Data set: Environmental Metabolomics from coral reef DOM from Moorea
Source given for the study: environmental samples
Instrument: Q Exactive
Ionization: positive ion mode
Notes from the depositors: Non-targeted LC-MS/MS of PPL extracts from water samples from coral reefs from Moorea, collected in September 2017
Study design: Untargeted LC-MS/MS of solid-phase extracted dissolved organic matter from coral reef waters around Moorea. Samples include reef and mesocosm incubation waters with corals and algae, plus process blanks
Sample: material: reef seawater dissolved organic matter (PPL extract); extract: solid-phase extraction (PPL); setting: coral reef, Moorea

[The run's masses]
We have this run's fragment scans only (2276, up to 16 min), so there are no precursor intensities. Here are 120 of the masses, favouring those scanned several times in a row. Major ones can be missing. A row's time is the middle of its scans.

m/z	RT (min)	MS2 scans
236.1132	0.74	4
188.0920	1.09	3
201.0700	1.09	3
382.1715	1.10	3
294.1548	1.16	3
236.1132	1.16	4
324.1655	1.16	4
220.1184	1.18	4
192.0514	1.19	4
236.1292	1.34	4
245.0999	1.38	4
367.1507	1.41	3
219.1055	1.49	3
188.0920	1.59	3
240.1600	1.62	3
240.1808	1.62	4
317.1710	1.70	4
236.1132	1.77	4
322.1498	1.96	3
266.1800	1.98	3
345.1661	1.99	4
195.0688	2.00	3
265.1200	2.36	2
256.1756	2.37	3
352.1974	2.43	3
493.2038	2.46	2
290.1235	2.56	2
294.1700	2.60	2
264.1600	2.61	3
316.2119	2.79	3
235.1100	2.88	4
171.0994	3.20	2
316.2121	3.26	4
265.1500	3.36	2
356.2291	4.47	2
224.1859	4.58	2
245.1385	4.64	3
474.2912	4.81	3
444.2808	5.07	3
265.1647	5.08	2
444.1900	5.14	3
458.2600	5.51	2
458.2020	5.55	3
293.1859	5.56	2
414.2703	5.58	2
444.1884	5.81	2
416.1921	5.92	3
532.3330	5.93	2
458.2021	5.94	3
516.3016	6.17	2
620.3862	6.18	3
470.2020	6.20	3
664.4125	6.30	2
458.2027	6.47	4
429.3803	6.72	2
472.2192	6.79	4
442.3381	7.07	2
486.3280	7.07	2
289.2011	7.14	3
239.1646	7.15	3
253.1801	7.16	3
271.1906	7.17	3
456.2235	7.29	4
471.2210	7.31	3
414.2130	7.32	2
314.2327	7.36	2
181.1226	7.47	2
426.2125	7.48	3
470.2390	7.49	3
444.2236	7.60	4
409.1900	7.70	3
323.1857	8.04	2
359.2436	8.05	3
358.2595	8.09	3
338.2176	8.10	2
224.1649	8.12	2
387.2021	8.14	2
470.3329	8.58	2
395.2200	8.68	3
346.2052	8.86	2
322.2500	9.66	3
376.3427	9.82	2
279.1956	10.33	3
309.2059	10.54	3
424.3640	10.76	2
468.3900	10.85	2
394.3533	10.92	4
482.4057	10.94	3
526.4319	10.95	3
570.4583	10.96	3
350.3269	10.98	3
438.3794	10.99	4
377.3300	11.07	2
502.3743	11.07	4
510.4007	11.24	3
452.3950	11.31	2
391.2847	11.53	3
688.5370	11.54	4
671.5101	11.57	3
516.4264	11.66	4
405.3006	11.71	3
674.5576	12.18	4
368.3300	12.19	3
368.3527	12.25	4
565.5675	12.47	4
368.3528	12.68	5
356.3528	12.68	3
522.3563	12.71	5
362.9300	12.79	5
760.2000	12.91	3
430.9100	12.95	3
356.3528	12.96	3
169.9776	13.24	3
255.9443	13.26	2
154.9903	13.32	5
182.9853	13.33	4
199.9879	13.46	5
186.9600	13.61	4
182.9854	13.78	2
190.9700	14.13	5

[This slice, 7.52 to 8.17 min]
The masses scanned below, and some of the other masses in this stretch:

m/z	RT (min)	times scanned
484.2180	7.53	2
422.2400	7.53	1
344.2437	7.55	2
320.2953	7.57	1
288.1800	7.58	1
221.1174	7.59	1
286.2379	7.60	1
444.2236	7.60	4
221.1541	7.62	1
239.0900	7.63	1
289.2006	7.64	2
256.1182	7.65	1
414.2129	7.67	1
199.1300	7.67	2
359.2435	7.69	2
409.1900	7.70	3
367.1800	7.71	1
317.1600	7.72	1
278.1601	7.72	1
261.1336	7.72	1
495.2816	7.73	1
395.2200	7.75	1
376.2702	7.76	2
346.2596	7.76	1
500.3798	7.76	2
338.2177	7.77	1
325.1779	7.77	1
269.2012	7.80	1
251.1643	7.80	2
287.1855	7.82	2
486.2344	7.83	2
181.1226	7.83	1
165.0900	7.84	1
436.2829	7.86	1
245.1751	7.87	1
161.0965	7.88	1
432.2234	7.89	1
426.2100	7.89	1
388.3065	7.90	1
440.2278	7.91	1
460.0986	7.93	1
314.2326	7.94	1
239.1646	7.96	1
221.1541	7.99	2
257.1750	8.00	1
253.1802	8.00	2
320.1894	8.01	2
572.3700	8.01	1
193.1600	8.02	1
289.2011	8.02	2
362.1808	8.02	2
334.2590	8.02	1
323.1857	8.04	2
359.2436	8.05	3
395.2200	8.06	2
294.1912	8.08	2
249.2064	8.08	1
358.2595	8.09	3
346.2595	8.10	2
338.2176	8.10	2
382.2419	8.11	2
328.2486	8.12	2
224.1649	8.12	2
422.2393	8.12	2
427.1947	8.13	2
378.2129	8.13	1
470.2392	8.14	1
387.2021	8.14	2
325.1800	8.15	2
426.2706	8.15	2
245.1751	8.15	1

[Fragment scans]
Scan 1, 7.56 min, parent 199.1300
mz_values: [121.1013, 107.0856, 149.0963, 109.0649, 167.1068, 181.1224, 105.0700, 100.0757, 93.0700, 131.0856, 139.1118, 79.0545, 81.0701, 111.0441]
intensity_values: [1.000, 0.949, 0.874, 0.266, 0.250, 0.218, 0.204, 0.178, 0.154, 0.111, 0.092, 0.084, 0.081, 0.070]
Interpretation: Formula: undetermined. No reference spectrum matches.

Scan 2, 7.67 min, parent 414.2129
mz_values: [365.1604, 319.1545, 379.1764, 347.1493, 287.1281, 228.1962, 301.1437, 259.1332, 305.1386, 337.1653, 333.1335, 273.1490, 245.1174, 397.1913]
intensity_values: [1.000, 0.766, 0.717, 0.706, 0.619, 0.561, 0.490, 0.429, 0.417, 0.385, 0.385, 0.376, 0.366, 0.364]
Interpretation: Ion formula C20H32NO8+; adduct and structure open. Estimated probability 1.00.
Fragment ions: 228.1962: C13H26NO2+; 273.1490: C17H21O3+; 287.1281: C17H19O4+; 301.1437: C18H21O4+; 305.1386: C17H21O5+; 319.1545: C18H23O5+; 333.1335: C18H21O6+; 337.1653: C18H25O6+; 347.1493: C19H23O6+; 365.1604: C19H25O7+; 379.1764: C20H27O7+

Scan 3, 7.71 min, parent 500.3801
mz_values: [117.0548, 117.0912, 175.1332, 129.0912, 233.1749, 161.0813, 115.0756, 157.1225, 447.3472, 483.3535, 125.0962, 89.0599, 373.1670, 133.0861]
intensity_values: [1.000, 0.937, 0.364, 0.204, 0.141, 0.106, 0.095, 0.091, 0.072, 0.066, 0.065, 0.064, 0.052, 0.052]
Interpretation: [M+NH4]+ of C24H50O9; probably PPG (8), CC(O)COC(C)COC(C)COC(C)COC(C)COC(C)COC(C)COC(C)CO or a near isomer. Estimated probability 0.71.
Fragment ions: 89.0599: C4H9O2+; 115.0756: C6H11O2+; 117.0548: C5H9O3+; 117.0912: C6H13O2+; 125.0962: C8H13O+; 129.0912: C7H13O2+; 133.0861: C6H13O3+; 157.1225: C9H17O2+; 161.0813: C7H13O4+; 175.1332: C9H19O3+; 233.1749: C12H25O4+; 483.3535: C24H51O9+
Possible structures for C24H50O9 [M+NH4]+ (probability): 18% PPG (8), CC(O)COC(C)COC(C)COC(C)COC(C)COC(C)COC(C)COC(C)CO; 82% other

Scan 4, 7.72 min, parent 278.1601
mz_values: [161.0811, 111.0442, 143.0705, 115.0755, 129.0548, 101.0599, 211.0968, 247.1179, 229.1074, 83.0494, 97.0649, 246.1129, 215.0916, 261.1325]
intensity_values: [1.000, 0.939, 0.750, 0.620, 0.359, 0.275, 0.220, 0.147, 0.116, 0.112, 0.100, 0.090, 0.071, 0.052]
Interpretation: Ion formula C12H24NO6+; adduct and structure open. Estimated probability 1.00.
Fragment ions: 83.0494: C5H7O+; 97.0649: C6H9O+; 101.0599: C5H9O2+; 111.0442: C6H7O2+; 115.0755: C6H11O2+; 129.0548: C6H9O3+; 143.0705: C7H11O3+; 161.0811: C7H13O4+; 211.0968: C11H15O4+; 215.0916: C10H15O5+; 229.1074: C11H17O5+; 247.1179: C11H19O6+

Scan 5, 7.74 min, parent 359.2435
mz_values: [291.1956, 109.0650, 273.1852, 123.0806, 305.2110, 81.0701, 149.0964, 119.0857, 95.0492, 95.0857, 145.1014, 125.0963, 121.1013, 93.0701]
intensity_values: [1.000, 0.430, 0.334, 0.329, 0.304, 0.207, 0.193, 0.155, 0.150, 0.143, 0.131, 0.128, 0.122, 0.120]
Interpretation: C19H35O6+; most likely C19H34O6 as [M+H]+. No structure assigned. Estimated probability 0.94. Likely class: Fatty Acyls.
Fragment ions: 81.0701: C6H9+; 93.0701: C7H9+; 95.0492: C6H7O+; 95.0857: C7H11+; 109.0650: C7H9O+; 119.0857: C9H11+; 121.1013: C9H13+; 123.0806: C8H11O+; 125.0963: C8H13O+; 145.1014: C11H13+; 149.0964: C10H13O+; 273.1852: C18H25O2+; 291.1956: C18H27O3+; 305.2110: C19H29O3+

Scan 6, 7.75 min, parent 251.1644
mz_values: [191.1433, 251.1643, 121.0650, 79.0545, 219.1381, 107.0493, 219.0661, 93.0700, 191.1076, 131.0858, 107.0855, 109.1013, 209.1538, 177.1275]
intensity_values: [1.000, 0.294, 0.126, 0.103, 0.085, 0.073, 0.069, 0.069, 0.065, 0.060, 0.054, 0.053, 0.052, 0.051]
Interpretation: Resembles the [M+H-2H2O]+ spectrum of Canangalia H (COC(=O)C=C(C)CCC1C(C)(O)CCC(O)C1(C)C, m/z 249.1849); the precursor differs by +O -CH2. That gives C15H23O3+. Treat the relationship as a lead only.
Fragment ions: 79.0545: C6H7+; 93.0700: C7H9+; 107.0493: C7H7O+; 107.0855: C8H11+; 109.1013: C8H13+; 121.0650: C8H9O+; 177.1275: C12H17O+; 191.1433: C13H19O+; 219.1381: C14H19O2+; 251.1643: precursor

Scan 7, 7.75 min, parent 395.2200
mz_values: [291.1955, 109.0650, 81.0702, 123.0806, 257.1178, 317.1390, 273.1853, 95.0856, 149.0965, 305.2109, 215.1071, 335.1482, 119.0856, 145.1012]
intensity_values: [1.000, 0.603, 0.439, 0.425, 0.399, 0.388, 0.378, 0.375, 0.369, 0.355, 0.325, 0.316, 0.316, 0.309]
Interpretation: Small ions: 149.0965 C10H13O+, 145.1012 C11H13+, 123.0806 C8H11O+, 119.0856 C9H11+, 109.0650 C7H9O+, 95.0856 C7H11+, 81.0702 C6H9+. Candidate ion formulas, none certain: C23H32NaO4+ 0.09. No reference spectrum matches.

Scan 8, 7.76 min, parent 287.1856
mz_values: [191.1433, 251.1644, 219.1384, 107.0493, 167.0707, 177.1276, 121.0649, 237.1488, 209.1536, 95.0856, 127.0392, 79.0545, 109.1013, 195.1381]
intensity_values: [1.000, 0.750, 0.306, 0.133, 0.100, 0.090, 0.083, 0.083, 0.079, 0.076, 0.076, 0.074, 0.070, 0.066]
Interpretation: Ion formula C15H27O5+; adduct and structure open. Estimated probability 0.98.
Fragment ions: 79.0545: C6H7+; 95.0856: C7H11+; 107.0493: C7H7O+; 109.1013: C8H13+; 121.0649: C8H9O+; 127.0392: C6H7O3+; 177.1276: C12H17O+; 191.1433: C13H19O+; 195.1381: C12H19O2+; 209.1536: C13H21O2+; 219.1384: C14H19O2+; 237.1488: C14H21O3+; 251.1644: C15H23O3+

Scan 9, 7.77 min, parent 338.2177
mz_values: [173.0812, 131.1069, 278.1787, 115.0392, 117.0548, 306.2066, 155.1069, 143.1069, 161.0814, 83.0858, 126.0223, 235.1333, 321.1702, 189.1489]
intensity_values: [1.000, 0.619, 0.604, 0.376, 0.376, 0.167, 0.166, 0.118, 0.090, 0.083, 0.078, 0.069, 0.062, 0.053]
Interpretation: C15H32NO7+; most likely C15H28O7 as [M+NH4]+. No structure assigned. Estimated probability 0.89.
Fragment ions: 83.0858: C6H11+; 115.0392: C5H7O3+; 117.0548: C5H9O3+; 131.1069: C7H15O2+; 143.1069: C8H15O2+; 155.1069: C9H15O2+; 161.0814: C7H13O4+; 173.0812: C8H13O4+; 189.1489: C10H21O3+; 235.1333: C14H19O3+

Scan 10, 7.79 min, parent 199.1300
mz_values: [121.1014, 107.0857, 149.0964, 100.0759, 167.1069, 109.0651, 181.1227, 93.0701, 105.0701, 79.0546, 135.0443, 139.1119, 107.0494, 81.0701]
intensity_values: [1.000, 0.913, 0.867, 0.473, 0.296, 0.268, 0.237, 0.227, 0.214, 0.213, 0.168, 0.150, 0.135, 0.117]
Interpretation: Formula: undetermined. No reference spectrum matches.

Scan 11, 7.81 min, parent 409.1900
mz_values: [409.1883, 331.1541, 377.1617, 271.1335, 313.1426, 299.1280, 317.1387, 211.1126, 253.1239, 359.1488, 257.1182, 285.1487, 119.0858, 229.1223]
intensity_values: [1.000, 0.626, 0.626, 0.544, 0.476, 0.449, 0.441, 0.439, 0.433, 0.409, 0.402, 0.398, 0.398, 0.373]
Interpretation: Likely calcium adduct ion: CaC17H36NO5Cl+. Estimated probability 0.66.

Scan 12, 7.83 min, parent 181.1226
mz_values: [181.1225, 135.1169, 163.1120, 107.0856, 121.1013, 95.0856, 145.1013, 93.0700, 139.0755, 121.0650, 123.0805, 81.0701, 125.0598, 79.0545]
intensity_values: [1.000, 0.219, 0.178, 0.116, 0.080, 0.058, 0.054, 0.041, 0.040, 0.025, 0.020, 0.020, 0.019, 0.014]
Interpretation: [M+H]+, C11H16O2, CC1(C)CCCC2(C)OC(=O)C=C12, Dihydroactinidiolide [level 2]. Class: Organoheterocyclic compounds > Benzofurans.
Fragment ions: 79.0545: C6H7+; 81.0701: C6H9+; 93.0700: C7H9+; 95.0856: C7H11+; 107.0856: C8H11+; 121.0650: C8H9O+; 121.1013: C9H13+; 123.0805: C8H11O+; 125.0598: C7H9O2+; 135.1169: C10H15+; 139.0755: C8H11O2+; 145.1013: C11H13+; 163.1120: C11H15O+; 181.1225: precursor

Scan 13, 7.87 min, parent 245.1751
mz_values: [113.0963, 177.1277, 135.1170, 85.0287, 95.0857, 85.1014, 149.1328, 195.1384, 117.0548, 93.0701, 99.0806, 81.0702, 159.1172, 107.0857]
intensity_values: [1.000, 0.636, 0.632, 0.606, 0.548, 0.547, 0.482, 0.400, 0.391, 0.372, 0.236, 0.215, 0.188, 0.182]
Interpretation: C13H25O4+; most likely C13H24O4 as [M+H]+. No structure assigned. Estimated probability 0.97.
Fragment ions: 81.0702: C6H9+; 85.0287: C4H5O2+; 85.1014: C6H13+; 93.0701: C7H9+; 95.0857: C7H11+; 99.0806: C6H11O+; 107.0857: C8H11+; 113.0963: C7H13O+; 117.0548: C5H9O3+; 135.1170: C10H15+; 149.1328: C11H17+; 159.1172: C12H15+; 177.1277: C12H17O+; 195.1384: C12H19O2+

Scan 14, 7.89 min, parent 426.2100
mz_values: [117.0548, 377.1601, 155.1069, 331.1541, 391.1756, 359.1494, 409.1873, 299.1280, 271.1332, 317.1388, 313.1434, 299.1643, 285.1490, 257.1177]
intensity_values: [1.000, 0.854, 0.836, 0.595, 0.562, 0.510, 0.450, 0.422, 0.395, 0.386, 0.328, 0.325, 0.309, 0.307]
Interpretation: Ion formula C19H33NNaO8+; adduct and structure open. This ion alone may not settle the call. Estimated probability 0.97.
Fragment ions: 117.0548: C5H9O3+; 155.1069: C9H15O2+; 257.1177: C16H17O3+; 271.1332: C17H19O3+; 285.1490: C18H21O3+; 299.1280: C18H19O4+; 317.1388: C18H21O5+; 331.1541: C19H23O5+

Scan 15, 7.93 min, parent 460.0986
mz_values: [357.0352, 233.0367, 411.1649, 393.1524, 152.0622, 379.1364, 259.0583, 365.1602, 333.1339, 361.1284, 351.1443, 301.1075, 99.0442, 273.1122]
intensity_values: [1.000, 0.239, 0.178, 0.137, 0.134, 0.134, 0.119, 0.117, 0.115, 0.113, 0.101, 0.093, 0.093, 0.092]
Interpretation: Small ions: 99.0442 C5H7O2+. Candidate ion formulas, none certain: C16H24NNaO11P+ 0.17. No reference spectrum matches.

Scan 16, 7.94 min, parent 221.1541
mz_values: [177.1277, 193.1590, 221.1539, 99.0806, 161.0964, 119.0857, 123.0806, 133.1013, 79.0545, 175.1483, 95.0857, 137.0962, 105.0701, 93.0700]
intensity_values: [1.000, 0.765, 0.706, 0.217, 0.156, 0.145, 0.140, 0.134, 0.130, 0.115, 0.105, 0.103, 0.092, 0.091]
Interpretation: Ion formula C14H21O2+; adduct and structure open. Estimated probability 1.00.
Fragment ions: 79.0545: C6H7+; 93.0700: C7H9+; 95.0857: C7H11+; 99.0806: C6H11O+; 105.0701: C8H9+; 119.0857: C9H11+; 123.0806: C8H11O+; 133.1013: C10H13+; 137.0962: C9H13O+; 161.0964: C11H13O+; 175.1483: C13H19+; 177.1277: C12H17O+; 193.1590: C13H21O+; 221.1539: precursor

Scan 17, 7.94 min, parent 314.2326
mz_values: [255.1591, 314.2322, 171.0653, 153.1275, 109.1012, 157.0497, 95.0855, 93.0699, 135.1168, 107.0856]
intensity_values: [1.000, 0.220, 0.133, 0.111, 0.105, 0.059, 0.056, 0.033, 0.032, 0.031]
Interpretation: Ion formula C17H32NO4+; adduct and structure open. Estimated probability 1.00. Likely class: Fatty Acyls.
Fragment ions: 95.0855: C7H11+; 109.1012: C8H13+; 153.1275: C10H17O+; 157.0497: C7H9O4+; 171.0653: C8H11O4+; 255.1591: C14H23O4+; 314.2322: precursor

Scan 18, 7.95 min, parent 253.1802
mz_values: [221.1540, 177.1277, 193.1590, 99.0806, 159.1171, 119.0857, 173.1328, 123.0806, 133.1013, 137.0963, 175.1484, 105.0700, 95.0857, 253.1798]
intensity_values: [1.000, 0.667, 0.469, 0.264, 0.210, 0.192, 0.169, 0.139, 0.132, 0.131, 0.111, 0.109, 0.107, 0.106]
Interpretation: Ion formula C15H25O3+; adduct and structure open. Estimated probability 1.00.
Fragment ions: 95.0857: C7H11+; 99.0806: C6H11O+; 105.0700: C8H9+; 119.0857: C9H11+; 123.0806: C8H11O+; 133.1013: C10H13+; 137.0963: C9H13O+; 159.1171: C12H15+; 173.1328: C13H17+; 175.1484: C13H19+; 177.1277: C12H17O+; 193.1590: C13H21O+; 221.1540: C14H21O2+; 253.1798: precursor

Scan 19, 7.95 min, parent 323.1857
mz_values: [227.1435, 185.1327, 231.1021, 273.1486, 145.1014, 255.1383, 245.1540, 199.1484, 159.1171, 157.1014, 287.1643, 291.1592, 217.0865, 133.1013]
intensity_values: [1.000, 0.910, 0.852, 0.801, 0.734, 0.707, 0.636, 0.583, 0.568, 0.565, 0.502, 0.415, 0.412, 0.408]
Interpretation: Ion formula C18H27O5+; adduct and structure open. Estimated probability 1.00.
Fragment ions: 133.1013: C10H13+; 145.1014: C11H13+; 157.1014: C12H13+; 159.1171: C12H15+; 185.1327: C14H17+; 199.1484: C15H19+; 227.1435: C16H19O+; 245.1540: C16H21O2+; 255.1383: C17H19O2+; 273.1486: C17H21O3+; 287.1643: C18H23O3+; 291.1592: C17H23O4+

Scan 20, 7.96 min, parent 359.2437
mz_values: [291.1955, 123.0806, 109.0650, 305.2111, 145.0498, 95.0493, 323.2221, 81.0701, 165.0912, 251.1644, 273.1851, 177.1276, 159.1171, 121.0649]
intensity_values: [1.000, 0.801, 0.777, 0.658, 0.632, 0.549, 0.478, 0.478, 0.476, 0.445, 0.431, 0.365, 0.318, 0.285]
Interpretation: C19H35O6+; most likely C19H34O6 as [M+H]+. No structure assigned. Estimated probability 0.96. Likely class: Fatty Acyls.
Fragment ions: 81.0701: C6H9+; 95.0493: C6H7O+; 109.0650: C7H9O+; 121.0649: C8H9O+; 123.0806: C8H11O+; 145.0498: C6H9O4+; 159.1171: C12H15+; 165.0912: C10H13O2+; 177.1276: C12H17O+; 273.1851: C18H25O2+; 291.1955: C18H27O3+; 305.2111: C19H29O3+; 323.2221: C19H31O4+

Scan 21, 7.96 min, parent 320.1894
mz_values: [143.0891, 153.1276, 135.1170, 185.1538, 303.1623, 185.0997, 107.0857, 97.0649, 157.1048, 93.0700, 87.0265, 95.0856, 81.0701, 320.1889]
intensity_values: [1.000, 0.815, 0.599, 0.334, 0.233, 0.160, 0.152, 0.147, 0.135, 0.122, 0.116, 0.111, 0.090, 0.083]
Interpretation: Ion formula C15H30NO4S+; adduct and structure open. Estimated probability 0.91.
Fragment ions: 81.0701: C6H9+; 87.0265: C4H7S+; 93.0700: C7H9+; 95.0856: C7H11+; 97.0649: C6H9O+; 107.0857: C8H11+; 135.1170: C10H15+; 143.0891: C8H15S+; 153.1276: C10H17O+; 157.1048: C9H17S+; 185.0997: C10H17OS+; 185.1538: C11H21O2+; 303.1623: C15H27O4S+; 320.1889: precursor

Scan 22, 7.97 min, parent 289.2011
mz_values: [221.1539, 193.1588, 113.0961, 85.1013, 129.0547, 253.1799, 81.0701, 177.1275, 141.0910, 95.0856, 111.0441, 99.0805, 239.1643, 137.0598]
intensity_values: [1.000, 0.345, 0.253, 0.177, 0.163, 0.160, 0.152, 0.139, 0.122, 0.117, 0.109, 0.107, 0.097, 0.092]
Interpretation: C15H29O5+; most likely C15H28O5 as [M+H]+. No structure assigned. Estimated probability 1.00.
Fragment ions: 81.0701: C6H9+; 85.1013: C6H13+; 95.0856: C7H11+; 99.0805: C6H11O+; 111.0441: C6H7O2+; 113.0961: C7H13O+; 129.0547: C6H9O3+; 137.0598: C8H9O2+; 141.0910: C8H13O2+; 177.1275: C12H17O+; 193.1588: C13H21O+; 221.1539: C14H21O2+; 239.1643: C14H23O3+; 253.1799: C15H25O3+

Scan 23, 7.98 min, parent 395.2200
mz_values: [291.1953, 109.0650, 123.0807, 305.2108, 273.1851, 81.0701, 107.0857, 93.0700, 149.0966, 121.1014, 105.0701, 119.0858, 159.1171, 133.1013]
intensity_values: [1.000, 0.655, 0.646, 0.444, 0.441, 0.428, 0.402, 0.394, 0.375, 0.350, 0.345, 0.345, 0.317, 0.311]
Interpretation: Ion formula probably C19H36ClO6+. This ion alone may not settle the call. Estimated probability 0.62.
Fragment ions: 81.0701: C6H9+; 93.0700: C7H9+; 105.0701: C8H9+; 107.0857: C8H11+; 109.0650: C7H9O+; 119.0858: C9H11+; 121.1014: C9H13+; 123.0807: C8H11O+; 133.1013: C10H13+; 149.0966: C10H13O+; 159.1171: C12H15+; 273.1851: C18H25O2+; 291.1953: C18H27O3+; 305.2108: C19H29O3+

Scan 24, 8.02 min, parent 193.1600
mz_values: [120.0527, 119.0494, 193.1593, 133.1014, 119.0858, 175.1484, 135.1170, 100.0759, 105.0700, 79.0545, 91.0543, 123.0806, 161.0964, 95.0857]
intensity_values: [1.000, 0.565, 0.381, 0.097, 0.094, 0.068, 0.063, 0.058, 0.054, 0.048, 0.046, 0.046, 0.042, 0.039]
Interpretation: Small ions: 135.1170 C10H15+, 133.1014 C10H13+, 119.0858 C9H11+, 105.0700 C8H9+. Formula: undetermined. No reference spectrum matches.

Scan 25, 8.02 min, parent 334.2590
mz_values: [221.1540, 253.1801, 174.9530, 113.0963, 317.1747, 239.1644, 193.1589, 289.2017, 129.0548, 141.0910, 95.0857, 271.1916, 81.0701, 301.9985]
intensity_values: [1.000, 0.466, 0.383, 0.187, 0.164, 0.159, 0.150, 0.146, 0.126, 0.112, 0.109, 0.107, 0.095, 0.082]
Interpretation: C17H36NO5+; most likely C17H32O5 as [M+NH4]+. No structure assigned. Estimated probability 0.85.
Fragment ions: 81.0701: C6H9+; 95.0857: C7H11+; 113.0963: C7H13O+; 129.0548: C6H9O3+; 141.0910: C8H13O2+; 221.1540: C14H21O2+; 239.1644: C14H23O3+; 253.1801: C15H25O3+; 271.1916: C15H27O4+; 289.2017: C15H29O5+

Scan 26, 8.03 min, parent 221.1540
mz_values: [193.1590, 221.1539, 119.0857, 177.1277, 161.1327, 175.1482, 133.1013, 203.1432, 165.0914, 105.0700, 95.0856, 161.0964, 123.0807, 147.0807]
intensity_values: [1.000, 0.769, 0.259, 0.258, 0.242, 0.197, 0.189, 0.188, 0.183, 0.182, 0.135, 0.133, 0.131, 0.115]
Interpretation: Ion formula C14H21O2+; adduct and structure open. Estimated probability 1.00.
Fragment ions: 95.0856: C7H11+; 105.0700: C8H9+; 119.0857: C9H11+; 123.0807: C8H11O+; 133.1013: C10H13+; 147.0807: C10H11O+; 161.0964: C11H13O+; 161.1327: C12H17+; 165.0914: C10H13O2+; 175.1482: C13H19+; 177.1277: C12H17O+; 193.1590: C13H21O+; 203.1432: C14H19O+; 221.1539: precursor

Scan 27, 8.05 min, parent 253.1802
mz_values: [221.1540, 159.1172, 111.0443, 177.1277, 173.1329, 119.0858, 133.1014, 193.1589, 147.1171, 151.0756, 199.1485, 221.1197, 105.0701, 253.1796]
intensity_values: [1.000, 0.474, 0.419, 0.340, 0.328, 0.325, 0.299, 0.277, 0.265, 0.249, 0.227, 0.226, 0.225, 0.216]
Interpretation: Appears at about the same time as scan 22, and the two masses fit one molecule, C15H28O5, as [M+H]+ there and [M+H-2H2O]+ here. That would make the ion C15H25O3+.
Fragment ions: 105.0701: C8H9+; 111.0443: C6H7O2+; 119.0858: C9H11+; 133.1014: C10H13+; 147.1171: C11H15+; 151.0756: C9H11O2+; 159.1172: C12H15+; 173.1329: C13H17+; 177.1277: C12H17O+; 193.1589: C13H21O+; 199.1485: C15H19+; 221.1540: C14H21O2+; 253.1796: precursor

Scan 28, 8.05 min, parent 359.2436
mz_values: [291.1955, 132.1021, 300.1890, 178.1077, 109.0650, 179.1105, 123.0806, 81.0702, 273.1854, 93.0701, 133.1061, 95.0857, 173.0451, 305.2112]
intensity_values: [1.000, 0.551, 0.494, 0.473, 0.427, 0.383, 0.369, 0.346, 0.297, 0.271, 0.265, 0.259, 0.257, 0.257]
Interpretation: C19H35O6+; most likely C19H34O6 as [M+H]+. No structure assigned. This scan alone may not settle the call. Estimated probability 0.89.
Fragment ions: 81.0702: C6H9+; 93.0701: C7H9+; 95.0857: C7H11+; 109.0650: C7H9O+; 123.0806: C8H11O+; 173.0451: C7H9O5+; 273.1854: C18H25O2+; 291.1955: C18H27O3+; 305.2112: C19H29O3+

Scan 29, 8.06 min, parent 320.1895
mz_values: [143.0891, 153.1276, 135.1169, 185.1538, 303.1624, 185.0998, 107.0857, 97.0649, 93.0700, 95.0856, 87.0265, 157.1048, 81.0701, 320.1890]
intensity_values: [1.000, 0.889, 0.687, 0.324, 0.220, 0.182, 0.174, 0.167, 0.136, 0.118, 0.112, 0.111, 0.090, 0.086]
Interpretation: Ion formula C15H30NO4S+; adduct and structure open. Estimated probability 0.91.
Fragment ions: 81.0701: C6H9+; 87.0265: C4H7S+; 93.0700: C7H9+; 95.0856: C7H11+; 97.0649: C6H9O+; 107.0857: C8H11+; 135.1169: C10H15+; 143.0891: C8H15S+; 153.1276: C10H17O+; 157.1048: C9H17S+; 185.0998: C10H17OS+; 185.1538: C11H21O2+; 303.1624: C15H27O4S+; 320.1890: precursor

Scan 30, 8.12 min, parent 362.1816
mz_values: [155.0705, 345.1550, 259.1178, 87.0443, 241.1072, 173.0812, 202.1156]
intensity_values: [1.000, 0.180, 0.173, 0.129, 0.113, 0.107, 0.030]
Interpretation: [M+NH4]+ of C16H24O8; best candidate, uncertain: CC1CC(=O)OC(C)CC(=O)OC(C)CC(=O)OC(C)CC(=O)O1. Estimated probability 0.60.
Fragment ions: 87.0443: C4H7O2+; 155.0705: C8H11O3+; 173.0812: C8H13O4+; 241.1072: C12H17O5+; 259.1178: C12H19O6+; 345.1550: C16H25O8+
Possible structures for C16H24O8 [M+NH4]+ (probability): 60% CC1CC(=O)OC(C)CC(=O)OC(C)CC(=O)OC(C)CC(=O)O1; 40% other

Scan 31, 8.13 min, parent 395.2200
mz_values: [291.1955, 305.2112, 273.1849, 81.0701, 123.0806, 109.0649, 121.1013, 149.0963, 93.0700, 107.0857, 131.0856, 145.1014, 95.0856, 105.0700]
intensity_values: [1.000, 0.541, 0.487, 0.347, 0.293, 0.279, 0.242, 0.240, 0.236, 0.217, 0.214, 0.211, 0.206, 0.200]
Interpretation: Ion formula probably C19H36ClO6+. This ion alone may not settle the call. Estimated probability 0.72.
Fragment ions: 81.0701: C6H9+; 93.0700: C7H9+; 95.0856: C7H11+; 105.0700: C8H9+; 107.0857: C8H11+; 109.0649: C7H9O+; 121.1013: C9H13+; 123.0806: C8H11O+; 131.0856: C10H11+; 145.1014: C11H13+; 149.0963: C10H13O+; 273.1849: C18H25O2+; 291.1955: C18H27O3+; 305.2112: C19H29O3+

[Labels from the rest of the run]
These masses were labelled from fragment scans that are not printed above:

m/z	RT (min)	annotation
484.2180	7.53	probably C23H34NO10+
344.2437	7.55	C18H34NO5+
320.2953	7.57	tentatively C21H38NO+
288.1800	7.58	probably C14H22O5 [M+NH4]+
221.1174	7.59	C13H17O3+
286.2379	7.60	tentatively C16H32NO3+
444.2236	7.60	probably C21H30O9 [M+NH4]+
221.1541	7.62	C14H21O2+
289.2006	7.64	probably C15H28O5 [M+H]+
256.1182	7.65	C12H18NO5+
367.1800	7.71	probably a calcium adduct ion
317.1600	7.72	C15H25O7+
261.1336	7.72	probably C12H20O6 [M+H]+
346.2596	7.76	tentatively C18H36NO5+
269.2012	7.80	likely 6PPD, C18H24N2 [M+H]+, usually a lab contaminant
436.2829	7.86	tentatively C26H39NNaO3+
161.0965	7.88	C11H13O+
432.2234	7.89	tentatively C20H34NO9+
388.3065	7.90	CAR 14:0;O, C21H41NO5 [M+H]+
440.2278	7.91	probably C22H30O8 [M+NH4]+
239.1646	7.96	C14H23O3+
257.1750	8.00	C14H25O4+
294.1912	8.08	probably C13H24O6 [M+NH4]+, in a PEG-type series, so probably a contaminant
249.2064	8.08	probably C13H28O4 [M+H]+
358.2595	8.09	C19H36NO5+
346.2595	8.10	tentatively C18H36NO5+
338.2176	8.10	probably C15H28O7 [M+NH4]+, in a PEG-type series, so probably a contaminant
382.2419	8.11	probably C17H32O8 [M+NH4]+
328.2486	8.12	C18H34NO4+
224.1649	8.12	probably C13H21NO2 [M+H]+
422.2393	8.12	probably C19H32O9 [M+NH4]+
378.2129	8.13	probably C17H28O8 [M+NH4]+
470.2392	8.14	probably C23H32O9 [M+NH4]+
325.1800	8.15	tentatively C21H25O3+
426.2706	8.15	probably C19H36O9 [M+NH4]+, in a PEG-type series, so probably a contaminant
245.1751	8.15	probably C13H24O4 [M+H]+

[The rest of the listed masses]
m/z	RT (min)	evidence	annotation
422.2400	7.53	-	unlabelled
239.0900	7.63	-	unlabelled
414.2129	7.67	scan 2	C20H32NO8+
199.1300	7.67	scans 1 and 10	unlabelled
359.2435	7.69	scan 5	probably C19H34O6 [M+H]+
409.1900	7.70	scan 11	probably a calcium adduct ion
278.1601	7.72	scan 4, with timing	probably [M+NH4]+ of the molecule that gives 261.1336 (C12H20O6)
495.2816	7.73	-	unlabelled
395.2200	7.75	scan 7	unlabelled
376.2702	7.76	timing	probably [M+NH4]+ of the molecule that gives 359.2435 (C19H34O6)
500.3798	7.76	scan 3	likely PPG (8) or an isomer, C24H50O9 [M+NH4]+, usually a lab contaminant
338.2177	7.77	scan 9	probably C15H28O7 [M+NH4]+, in a PEG-type series, so probably a contaminant
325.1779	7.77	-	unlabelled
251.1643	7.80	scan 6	C15H23O3+
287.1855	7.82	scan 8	C15H27O5+
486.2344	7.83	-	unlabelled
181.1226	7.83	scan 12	putatively Dihydroactinidiolide, C11H16O2 [M+H]+
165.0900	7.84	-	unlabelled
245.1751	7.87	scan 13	probably C13H24O4 [M+H]+
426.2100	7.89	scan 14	probably C19H33NNaO8+
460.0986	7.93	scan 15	unlabelled
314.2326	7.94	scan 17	C17H32NO4+
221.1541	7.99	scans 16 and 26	C14H21O2+
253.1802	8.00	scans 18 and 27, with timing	probably [M+H-2H2O]+ of the molecule that gives 289.2011 (C15H28O5)
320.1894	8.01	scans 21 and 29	C15H30NO4S+
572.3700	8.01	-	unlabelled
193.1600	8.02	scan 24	unlabelled
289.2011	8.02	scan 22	probably C15H28O5 [M+H]+
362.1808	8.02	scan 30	tentatively CC1CC(=O)OC(C)CC(=O)OC(C)CC(=O)OC(C)CC(=O)O1, C16H24O8 [M+NH4]+
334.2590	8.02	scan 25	probably C17H32O5 [M+NH4]+
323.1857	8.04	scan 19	C18H27O5+
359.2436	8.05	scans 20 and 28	probably C19H34O6 [M+H]+
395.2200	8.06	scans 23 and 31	tentatively C19H36ClO6+
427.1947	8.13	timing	probably [M+Na]+ of the molecule that gives 422.2393 (C19H32O9)
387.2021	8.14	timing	probably [M+H-H2O]+ of the molecule that gives 422.2393 (C19H32O9)

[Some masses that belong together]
- At 7.69 min, 2 masses probably come from one molecule, C19H34O6: 359.2435 [M+H]+ and 376.2702 [M+NH4]+.
- At 7.72 min, 2 masses probably come from one molecule, C12H20O6: 261.1336 [M+H]+ and 278.1601 [M+NH4]+.
- At 8.02 min, 2 masses probably come from one molecule, C15H28O5: 289.2011 [M+H]+ and 253.1802 [M+H-2H2O]+.
- At 8.12 min, 3 masses probably come from one molecule, C19H32O9: 422.2393 [M+NH4]+, 427.1947 [M+Na]+ and 387.2021 [M+H-H2O]+.